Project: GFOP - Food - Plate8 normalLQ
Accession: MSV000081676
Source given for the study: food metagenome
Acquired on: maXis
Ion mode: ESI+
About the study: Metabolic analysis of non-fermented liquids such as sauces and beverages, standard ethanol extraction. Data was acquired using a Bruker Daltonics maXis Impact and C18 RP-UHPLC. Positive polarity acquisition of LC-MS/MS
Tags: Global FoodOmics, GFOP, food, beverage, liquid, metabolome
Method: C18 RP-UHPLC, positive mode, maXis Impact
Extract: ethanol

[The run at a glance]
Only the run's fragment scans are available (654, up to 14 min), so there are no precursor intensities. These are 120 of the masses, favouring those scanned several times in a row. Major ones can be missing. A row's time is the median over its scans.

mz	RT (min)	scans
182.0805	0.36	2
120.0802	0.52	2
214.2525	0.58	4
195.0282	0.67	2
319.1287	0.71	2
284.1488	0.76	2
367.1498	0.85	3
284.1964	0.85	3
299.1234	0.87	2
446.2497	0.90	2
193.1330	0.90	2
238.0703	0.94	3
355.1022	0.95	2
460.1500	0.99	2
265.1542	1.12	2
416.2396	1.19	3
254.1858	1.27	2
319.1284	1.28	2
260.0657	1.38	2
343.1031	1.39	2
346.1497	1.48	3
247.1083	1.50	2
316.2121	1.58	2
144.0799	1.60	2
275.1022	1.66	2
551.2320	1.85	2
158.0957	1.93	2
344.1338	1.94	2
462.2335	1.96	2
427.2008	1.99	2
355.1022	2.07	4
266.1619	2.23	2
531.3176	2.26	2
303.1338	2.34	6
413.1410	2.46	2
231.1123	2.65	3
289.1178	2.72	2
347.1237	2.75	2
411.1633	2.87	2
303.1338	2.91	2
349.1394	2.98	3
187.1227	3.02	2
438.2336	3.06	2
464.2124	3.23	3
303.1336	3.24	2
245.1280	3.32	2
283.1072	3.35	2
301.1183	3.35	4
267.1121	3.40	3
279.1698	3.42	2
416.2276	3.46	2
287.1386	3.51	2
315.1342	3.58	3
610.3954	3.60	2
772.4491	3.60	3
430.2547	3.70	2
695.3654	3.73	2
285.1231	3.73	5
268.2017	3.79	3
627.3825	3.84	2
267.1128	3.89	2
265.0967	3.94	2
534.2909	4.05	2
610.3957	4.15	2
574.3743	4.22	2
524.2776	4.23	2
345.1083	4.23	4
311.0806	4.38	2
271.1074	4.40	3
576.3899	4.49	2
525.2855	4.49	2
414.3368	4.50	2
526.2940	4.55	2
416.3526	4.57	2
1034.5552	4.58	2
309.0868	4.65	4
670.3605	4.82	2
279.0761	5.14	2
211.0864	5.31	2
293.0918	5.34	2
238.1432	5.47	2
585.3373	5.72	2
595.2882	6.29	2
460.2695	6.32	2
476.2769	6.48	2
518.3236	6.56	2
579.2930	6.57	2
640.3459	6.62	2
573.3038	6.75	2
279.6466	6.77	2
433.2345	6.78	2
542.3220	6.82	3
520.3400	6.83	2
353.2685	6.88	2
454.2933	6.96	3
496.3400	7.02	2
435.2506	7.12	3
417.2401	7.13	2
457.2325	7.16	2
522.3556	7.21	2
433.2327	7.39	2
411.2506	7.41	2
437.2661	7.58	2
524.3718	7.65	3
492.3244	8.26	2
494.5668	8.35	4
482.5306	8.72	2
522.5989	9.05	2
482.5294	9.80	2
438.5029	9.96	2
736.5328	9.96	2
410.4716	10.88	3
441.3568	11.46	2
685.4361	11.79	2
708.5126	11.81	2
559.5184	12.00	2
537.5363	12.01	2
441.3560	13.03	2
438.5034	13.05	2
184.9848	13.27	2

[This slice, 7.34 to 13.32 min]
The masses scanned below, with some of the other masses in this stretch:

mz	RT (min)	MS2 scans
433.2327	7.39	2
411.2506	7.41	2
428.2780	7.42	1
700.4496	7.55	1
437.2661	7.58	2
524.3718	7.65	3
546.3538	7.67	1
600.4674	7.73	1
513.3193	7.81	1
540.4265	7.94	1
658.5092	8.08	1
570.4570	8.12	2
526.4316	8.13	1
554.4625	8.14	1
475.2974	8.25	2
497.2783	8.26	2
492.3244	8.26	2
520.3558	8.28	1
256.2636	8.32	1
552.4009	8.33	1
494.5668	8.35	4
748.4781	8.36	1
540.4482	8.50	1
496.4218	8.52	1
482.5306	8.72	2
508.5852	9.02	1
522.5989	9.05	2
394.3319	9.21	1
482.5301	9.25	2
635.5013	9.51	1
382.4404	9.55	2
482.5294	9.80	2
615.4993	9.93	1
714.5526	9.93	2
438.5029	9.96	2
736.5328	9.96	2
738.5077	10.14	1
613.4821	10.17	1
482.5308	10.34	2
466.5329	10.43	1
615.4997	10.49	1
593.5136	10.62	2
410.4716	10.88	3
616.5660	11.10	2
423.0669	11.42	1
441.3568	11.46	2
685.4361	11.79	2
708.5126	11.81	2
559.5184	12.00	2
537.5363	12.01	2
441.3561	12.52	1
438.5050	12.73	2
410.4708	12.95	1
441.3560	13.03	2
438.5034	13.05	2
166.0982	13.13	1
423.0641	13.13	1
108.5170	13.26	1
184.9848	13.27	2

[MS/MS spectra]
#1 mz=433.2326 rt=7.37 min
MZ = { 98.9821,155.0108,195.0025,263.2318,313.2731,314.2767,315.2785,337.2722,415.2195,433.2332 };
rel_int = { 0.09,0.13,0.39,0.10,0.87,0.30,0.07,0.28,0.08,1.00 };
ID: The ion is C19H39NaO7P+.

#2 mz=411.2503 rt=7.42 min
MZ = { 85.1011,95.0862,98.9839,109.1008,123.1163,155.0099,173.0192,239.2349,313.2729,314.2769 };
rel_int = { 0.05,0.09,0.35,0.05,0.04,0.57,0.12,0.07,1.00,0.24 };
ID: Likely the lipid LPA 16:0 (C19H39O7P, [M+H]+). Estimated probability 0.78.
Fragment ions: 85.1011 = C6H13+ | 98.9839 = H4O4P+ | 109.1008 = C8H13+ | 123.1163 = C9H15+ | 155.0099 = C3H8O5P+ | 173.0192 = C3H10O6P+ | 239.2349 = C16H31O+ loss of C3H9O6P | 313.2729 = C19H37O3+ loss of H3PO4

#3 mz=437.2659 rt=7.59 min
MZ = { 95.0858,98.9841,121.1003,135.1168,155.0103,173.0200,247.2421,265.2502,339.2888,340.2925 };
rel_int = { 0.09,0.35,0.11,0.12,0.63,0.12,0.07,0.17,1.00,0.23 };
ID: C21H41O7P, seen as [M+H]+: LPA 18:1.
Fragment ions: 95.0858 = C7H11+ | 98.9841 = H4O4P+ | 121.1003 = C9H13+ | 135.1168 = C10H15+ | 155.0103 = C3H8O5P+ | 173.0200 = C3H10O6P+ | 247.2421 = C18H31+ | 265.2502 = C18H33O+ loss of C3H9O6P | 339.2888 = C21H39O3+ loss of H3PO4

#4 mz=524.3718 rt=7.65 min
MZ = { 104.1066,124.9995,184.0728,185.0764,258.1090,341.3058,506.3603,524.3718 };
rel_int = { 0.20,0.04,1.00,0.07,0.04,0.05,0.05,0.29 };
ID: Lipid: LPC 18:0 (C26H54NO7P, [M+H]+).
Fragment ions: 104.1066 = C5H14NO+ | 124.9995 = C2H6O4P+ | 184.0728 = C5H15NO4P+ | 506.3603 = C26H53NO6P+ loss of H2O | 524.3718 = precursor

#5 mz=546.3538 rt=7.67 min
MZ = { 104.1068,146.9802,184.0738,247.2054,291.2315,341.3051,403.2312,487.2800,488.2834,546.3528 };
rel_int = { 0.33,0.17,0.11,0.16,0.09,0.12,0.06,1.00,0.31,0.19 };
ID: Comes out with scan 4, and together they fit one molecule, C26H54NO7P, as [M+H]+ there and [M+Na]+ here. [M+Na]+ of C26H54NO7P. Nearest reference: LPC 18:0; the fit is partial.
Fragment ions: 104.1068 = C5H14NO+ | 146.9802 = C2H5NaO4P+ | 341.3051 = C21H41O3+ | 487.2800 = C23H45NaO7P+ loss of C3H9N | 546.3528 = precursor

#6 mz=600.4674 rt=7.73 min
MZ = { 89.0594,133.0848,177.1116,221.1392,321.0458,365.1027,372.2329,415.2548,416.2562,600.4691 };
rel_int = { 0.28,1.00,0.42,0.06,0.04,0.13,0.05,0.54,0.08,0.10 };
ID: [M+NH4]+ of C30H62O10; probably Polidocanol, CCCCCCCCCCCCOCCOCCOCCOCCOCCOCCOCCOCCOCCO or a near isomer. Estimated probability 0.72. Likely class: Organooxygen compounds.
Fragment ions: 89.0594 = C4H9O2+ | 133.0848 = C6H13O3+ | 177.1116 = C8H17O4+ | 600.4691 = precursor

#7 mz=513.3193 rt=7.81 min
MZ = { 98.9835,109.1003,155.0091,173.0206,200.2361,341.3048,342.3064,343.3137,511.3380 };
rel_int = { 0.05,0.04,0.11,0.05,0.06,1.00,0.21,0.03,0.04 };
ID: Likely the lipid LPG 18:0 (C24H49O9P, [M+H]+). Estimated probability 0.74.
Fragment ions: 98.9835 = H4O4P+ | 155.0091 = C3H8O5P+ | 173.0206 = C3H10O6P+ | 341.3048 = C21H41O3+ loss of C3H9O6P

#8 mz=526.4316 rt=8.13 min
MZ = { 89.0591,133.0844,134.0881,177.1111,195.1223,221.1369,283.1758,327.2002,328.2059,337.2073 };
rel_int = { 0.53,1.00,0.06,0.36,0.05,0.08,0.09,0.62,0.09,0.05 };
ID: Likely formula C27H56O8 ([M+NH4]+, ion C27H60NO8+). Estimated probability 0.97.
Fragment ions: 195.1223 = C8H19O5+ | 327.2002 = C14H31O8+ loss of C13H29N
Chance of each structure for C27H56O8 [M+NH4]+: CCCCCCCCCCCCCOCCOCCOCCOCCOCCOCCOCCO: 0.19 | CCCCCCCCCCCC(C)OCCOCCOCCOCCOCCOCCOCCO (in silico): 0.10 | not listed: 0.71

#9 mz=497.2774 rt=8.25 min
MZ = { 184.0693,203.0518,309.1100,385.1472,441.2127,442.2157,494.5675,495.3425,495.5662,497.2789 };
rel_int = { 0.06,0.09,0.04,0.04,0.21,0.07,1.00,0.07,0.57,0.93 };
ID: The ion is C28H43NaO4P+. This ion alone may not settle the call. Some main peaks are unassigned, so the spectrum may be mixed.

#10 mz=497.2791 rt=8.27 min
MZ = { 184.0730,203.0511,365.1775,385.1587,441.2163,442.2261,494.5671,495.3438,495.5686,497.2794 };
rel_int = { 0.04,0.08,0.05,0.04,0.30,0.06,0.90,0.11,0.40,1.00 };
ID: The ion is C28H43NaO4P+. This ion alone may not settle the call. Some main peaks are unassigned, so the spectrum may be mixed.

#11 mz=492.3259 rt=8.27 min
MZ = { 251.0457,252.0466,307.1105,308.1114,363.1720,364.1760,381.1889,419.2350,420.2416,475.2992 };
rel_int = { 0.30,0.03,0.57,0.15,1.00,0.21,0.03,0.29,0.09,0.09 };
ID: Tentatively bis(2,4-ditert-butylphenyl) hydrogen phosphate, CC(C)(C)c1ccc(OP(=O)(O)Oc2ccc(C(C)(C)C)cc2C(C)(C)C)c(C(C)(C)C)c1 (C28H43O4P, [M+NH4]+). Estimated probability 0.64.
Fragment ions: 251.0457 = C12H12O4P+ | 363.1720 = C20H28O4P+ loss of C8H19N | 419.2350 = C24H36O4P+ loss of C4H11N
Chance of each structure for C28H43O4P [M+NH4]+: bis(2,4-ditert-butylphenyl) hydrogen phosphate, CC(C)(C)c1ccc(OP(=O)(O)Oc2ccc(C(C)(C)C)cc2C(C)(C)C)c(C(C)(C)C)c1: 0.64 | bis(2,6-ditert-butylphenyl) hydrogen phosphate, CC(C)(C)c1cccc(C(C)(C)C)c1OP(=O)(O)Oc1c(C(C)(C)C)cccc1C(C)(C)C: 0.04 | bis(3,5-ditert-butylphenyl) hydrogen phosphate, CC(C)(C)c1cc(OP(=O)(O)Oc2cc(C(C)(C)C)cc(C(C)(C)C)c2)cc(C(C)(C)C)c1: 0.03 | not listed: 0.29

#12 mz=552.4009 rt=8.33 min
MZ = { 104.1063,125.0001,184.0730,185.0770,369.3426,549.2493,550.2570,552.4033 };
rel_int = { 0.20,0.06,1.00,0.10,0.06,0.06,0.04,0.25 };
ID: Lipid: LPC 20:0 (C28H58NO7P, [M+H]+).
Fragment ions: 104.1063 = C5H14NO+ | 125.0001 = C2H6O4P+ | 184.0730 = C5H15NO4P+ | 552.4033 = precursor

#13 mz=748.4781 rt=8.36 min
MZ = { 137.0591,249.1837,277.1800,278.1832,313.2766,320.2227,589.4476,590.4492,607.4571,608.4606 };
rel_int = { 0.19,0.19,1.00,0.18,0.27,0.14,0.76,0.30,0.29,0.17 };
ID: Tentative composition C38H71NO11P+. Estimated probability 0.59.
Fragment ions: 137.0591 = C8H9O2+ | 249.1837 = C16H25O2+ | 277.1800 = C17H25O3+ | 313.2766 = C22H35N+• | 607.4571 = C36H63O7+ loss of C2H8NO4P | 608.4606 = C32H67NO7P+ loss of C6H4O4

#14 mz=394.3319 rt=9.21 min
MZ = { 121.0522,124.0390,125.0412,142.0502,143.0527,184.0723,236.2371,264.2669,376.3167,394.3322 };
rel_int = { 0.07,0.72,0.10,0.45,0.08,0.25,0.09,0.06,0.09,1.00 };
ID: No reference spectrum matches. No confident formula. By mass alone: 142.0502 C6H8NO3+, 124.0390 C6H6NO2+.

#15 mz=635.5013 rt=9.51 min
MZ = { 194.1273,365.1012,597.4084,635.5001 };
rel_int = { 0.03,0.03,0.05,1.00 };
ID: Tentative composition C37H70NaO6+. The selected precursor is its M+2 isotope peak.

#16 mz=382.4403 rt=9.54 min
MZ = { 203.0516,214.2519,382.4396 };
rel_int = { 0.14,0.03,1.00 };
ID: Tentative composition C26H56N+.

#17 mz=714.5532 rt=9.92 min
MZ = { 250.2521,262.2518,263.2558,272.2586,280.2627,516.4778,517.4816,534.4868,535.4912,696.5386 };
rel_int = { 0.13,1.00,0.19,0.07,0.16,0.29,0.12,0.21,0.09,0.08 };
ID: Tentatively the lipid HexCer 34:2;O3 (C40H75NO9, [M+H]+). Estimated probability 0.53.
Fragment ions: 250.2521 = C17H32N+ | 262.2518 = C18H32N+ | 272.2586 = C16H34NO2+ | 280.2627 = C18H34NO+ | 516.4778 = C34H62NO2+ loss of C6H14O7 | 534.4868 = C34H64NO3+ loss of C6H12O6 | 696.5386 = C40H74NO8+ loss of H2O

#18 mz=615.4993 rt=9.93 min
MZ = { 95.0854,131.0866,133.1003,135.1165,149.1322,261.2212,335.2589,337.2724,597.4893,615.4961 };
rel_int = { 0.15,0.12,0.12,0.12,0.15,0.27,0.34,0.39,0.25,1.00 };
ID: Tentative composition C39H67O5+.

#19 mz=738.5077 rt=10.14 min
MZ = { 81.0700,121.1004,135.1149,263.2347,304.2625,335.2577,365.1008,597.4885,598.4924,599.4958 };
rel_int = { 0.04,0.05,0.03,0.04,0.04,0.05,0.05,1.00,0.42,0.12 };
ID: phosphatidylethanolamine; PE 36:5; C41H72NO8P; [M+H]+.
Fragment ions: 121.1004 = C9H13+ | 335.2577 = C21H35O3+ | 597.4885 = C39H65O4+ loss of C2H8NO4P

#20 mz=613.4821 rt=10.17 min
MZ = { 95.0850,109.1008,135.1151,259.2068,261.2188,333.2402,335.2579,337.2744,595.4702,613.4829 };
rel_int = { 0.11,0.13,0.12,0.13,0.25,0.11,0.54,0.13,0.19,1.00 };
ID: Likely formula C39H64O5 ([M+H]+, ion C39H65O5+). Estimated probability 0.94.
Fragment ions: 95.0850 = C7H11+ | 109.1008 = C8H13+ | 261.2188 = C18H29O+ | 333.2402 = C21H33O3+ | 335.2579 = C21H35O3+ | 595.4702 = C39H63O4+ loss of H2O | 613.4829 = precursor

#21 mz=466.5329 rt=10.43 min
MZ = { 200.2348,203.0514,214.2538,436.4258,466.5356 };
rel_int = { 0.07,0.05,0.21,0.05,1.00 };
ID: Tentative composition C32H68N+.

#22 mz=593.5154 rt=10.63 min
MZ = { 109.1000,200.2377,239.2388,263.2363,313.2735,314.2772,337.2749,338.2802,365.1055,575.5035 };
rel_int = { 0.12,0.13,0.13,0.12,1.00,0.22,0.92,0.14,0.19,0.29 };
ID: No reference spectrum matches. No confident formula. Mass differences fit H2O to 575.5035. By mass alone: 109.1000 C8H13+.

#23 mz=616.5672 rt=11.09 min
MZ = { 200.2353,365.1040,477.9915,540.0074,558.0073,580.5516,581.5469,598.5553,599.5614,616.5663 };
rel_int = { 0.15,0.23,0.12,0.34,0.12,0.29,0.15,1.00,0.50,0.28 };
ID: Likely formula C40H73NO3 ([M+H]+, ion C40H74NO3+). Estimated probability 0.84.
Fragment ions: 200.2353 = C13H30N+ | 598.5553 = C40H72NO2+ loss of H2O | 599.5614 = C40H73NO2+• | 616.5663 = precursor
Chance of each structure for C40H73NO3 [M+H]+: CCCCCCCCCCCCCCNC(=O)C(CC)CC(C)C1CCC2C3C(O)CC4CC(O)CCC4(C)C3CCC12C (in silico): 0.14 | CCCCCCCCN(CCCCCCCC)C(=O)CCC(C)C1CCC2C3CCC4CC(O)CCC4(C)C3CC(O)C12C: 0.05 | CCCCCCCCCCCCCCCCC1CCCC2CC(O)C3C(CC(O)C4(C)C(C(C)CCC(N)=O)CCC34)C12C: 0.03 | not listed: 0.78

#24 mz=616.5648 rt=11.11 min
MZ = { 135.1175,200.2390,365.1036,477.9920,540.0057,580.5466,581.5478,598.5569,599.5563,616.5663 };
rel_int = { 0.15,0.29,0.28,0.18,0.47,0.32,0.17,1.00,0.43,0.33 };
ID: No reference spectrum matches. No confident formula.

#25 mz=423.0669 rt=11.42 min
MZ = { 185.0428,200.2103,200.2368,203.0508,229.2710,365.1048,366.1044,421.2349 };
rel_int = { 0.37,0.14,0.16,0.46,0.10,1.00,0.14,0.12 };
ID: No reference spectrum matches. Ranked ion formulas (unconfirmed): C14H21ClNaO11+ 0.11.

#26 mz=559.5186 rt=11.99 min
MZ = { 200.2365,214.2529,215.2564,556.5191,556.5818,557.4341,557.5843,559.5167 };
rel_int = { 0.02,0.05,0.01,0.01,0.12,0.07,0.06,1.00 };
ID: The ion is C34H68N2NaO2+. This ion alone may not settle the call.

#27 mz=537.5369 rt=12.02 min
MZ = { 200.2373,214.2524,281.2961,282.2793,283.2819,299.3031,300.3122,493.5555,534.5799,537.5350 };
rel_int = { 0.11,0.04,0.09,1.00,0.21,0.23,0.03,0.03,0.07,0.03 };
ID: Tentatively N-[2-(hexadecanoylamino)ethyl]hexadecanamide, CCCCCCCCCCCCCCCC(=O)NCCNC(=O)CCCCCCCCCCCCCCC or a related isomer (C34H68N2O2, [M+H]+). Estimated probability 0.67.
Fragment ions: 200.2373 = C13H30N+ | 282.2793 = C18H36NO+ | 299.3031 = C18H39N2O+ | 537.5350 = precursor

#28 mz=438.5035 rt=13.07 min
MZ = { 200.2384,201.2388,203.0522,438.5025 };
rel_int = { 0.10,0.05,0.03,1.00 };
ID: Tentative composition C30H64N+.

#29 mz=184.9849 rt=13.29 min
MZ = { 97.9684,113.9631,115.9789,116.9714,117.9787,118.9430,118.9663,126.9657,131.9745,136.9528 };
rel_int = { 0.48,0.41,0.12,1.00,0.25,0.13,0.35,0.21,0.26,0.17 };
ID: Likely inorganic or metal-containing ion. Estimated probability 0.80.

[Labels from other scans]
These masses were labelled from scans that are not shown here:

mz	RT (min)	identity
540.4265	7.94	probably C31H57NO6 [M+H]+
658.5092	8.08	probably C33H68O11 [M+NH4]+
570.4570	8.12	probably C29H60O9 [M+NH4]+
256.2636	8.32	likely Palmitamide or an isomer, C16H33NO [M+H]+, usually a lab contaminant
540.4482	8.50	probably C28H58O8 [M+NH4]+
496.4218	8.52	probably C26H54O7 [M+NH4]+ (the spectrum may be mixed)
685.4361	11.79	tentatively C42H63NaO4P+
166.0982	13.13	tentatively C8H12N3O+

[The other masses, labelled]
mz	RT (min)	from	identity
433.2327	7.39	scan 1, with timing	probably [M+Na]+ of the molecule that gives 411.2506 (likely LPA 16:0)
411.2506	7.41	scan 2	likely LPA 16:0, C19H39O7P [M+H]+
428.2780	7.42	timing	probably [M+NH4]+ of the molecule that gives 411.2506 (likely LPA 16:0)
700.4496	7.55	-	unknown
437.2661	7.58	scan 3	putatively LPA 18:1, C21H41O7P [M+H]+
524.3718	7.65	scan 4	LPC 18:0, C26H54NO7P [M+H]+
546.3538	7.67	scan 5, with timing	probably [M+Na]+ of the molecule that gives 524.3718 (LPC 18:0)
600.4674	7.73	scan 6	likely Polidocanol or an isomer, C30H62O10 [M+NH4]+, usually a lab contaminant
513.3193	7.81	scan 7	likely LPG 18:0, C24H49O9P [M+H]+
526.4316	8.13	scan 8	probably C27H56O8 [M+NH4]+
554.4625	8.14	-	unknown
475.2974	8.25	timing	probably [M+H]+ of the molecule that gives 492.3244 (C28H43O4P), usually a lab contaminant
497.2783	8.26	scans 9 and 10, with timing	probably [M+Na]+ of the molecule that gives 492.3244 (C28H43O4P), usually a lab contaminant
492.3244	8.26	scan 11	tentatively bis(2,4-ditert-butylphenyl) hydrogen phosphate, C28H43O4P [M+NH4]+, usually a lab contaminant
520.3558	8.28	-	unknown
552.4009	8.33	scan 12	LPC 20:0, C28H58NO7P [M+H]+
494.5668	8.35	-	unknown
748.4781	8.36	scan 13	tentatively C38H71NO11P+
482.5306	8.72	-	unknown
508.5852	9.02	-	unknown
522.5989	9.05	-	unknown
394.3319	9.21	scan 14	unknown
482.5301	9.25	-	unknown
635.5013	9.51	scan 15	perhaps an isotope peak of C37H70NaO6+
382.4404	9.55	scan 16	tentatively C26H56N+
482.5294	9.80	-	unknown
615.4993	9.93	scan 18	tentatively C39H67O5+
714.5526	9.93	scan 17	tentatively HexCer 34:2;O3, C40H75NO9 [M+H]+
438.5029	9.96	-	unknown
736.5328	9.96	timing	probably [M+Na]+ of the molecule that gives 714.5526 (tentatively HexCer 34:2;O3)
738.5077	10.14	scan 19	PE 36:5, C41H72NO8P [M+H]+
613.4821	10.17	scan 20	probably C39H64O5 [M+H]+
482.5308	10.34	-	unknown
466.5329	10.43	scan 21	tentatively C32H68N+
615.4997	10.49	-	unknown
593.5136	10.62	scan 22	unknown
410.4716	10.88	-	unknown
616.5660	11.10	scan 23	probably C40H73NO3 [M+H]+
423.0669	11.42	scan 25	unknown
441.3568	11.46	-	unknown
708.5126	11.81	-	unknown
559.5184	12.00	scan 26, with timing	probably [M+Na]+ of the molecule that gives 537.5363 (tentatively N-[2-(hexadecanoylamino)ethyl]hexadecanamide or an isomer), usually a lab contaminant
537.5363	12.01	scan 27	tentatively N-[2-(hexadecanoylamino)ethyl]hexadecanamide or an isomer, C34H68N2O2 [M+H]+, usually a lab contaminant
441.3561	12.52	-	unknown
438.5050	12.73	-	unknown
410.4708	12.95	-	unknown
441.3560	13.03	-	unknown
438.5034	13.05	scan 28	tentatively C30H64N+
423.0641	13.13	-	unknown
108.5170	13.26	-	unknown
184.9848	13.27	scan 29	probably an inorganic or metal-containing ion

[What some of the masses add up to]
- At 7.41 min, 3 masses probably come from one molecule, likely LPA 16:0 (C19H39O7P): 411.2506 [M+H]+, 433.2327 [M+Na]+ and 428.2780 [M+NH4]+.
- At 7.65 min, 2 masses probably come from one molecule, LPC 18:0 (C26H54NO7P): 524.3718 [M+H]+ and 546.3538 [M+Na]+.
- At 8.26 min, 3 masses probably come from one molecule, tentatively bis(2,4-ditert-butylphenyl) hydrogen phosphate (C28H43O4P), usually a lab contaminant: 492.3244 [M+NH4]+, 475.2974 [M+H]+ and 497.2783 [M+Na]+.
- At 9.93 min, 2 masses probably come from one molecule, tentatively HexCer 34:2;O3 (C40H75NO9): 714.5526 [M+H]+ and 736.5328 [M+Na]+.
- At 12.01 min, 2 masses probably come from one molecule, tentatively N-[2-(hexadecanoylamino)ethyl]hexadecanamide or an isomer (C34H68N2O2), usually a lab contaminant: 537.5363 [M+H]+ and 559.5184 [M+Na]+.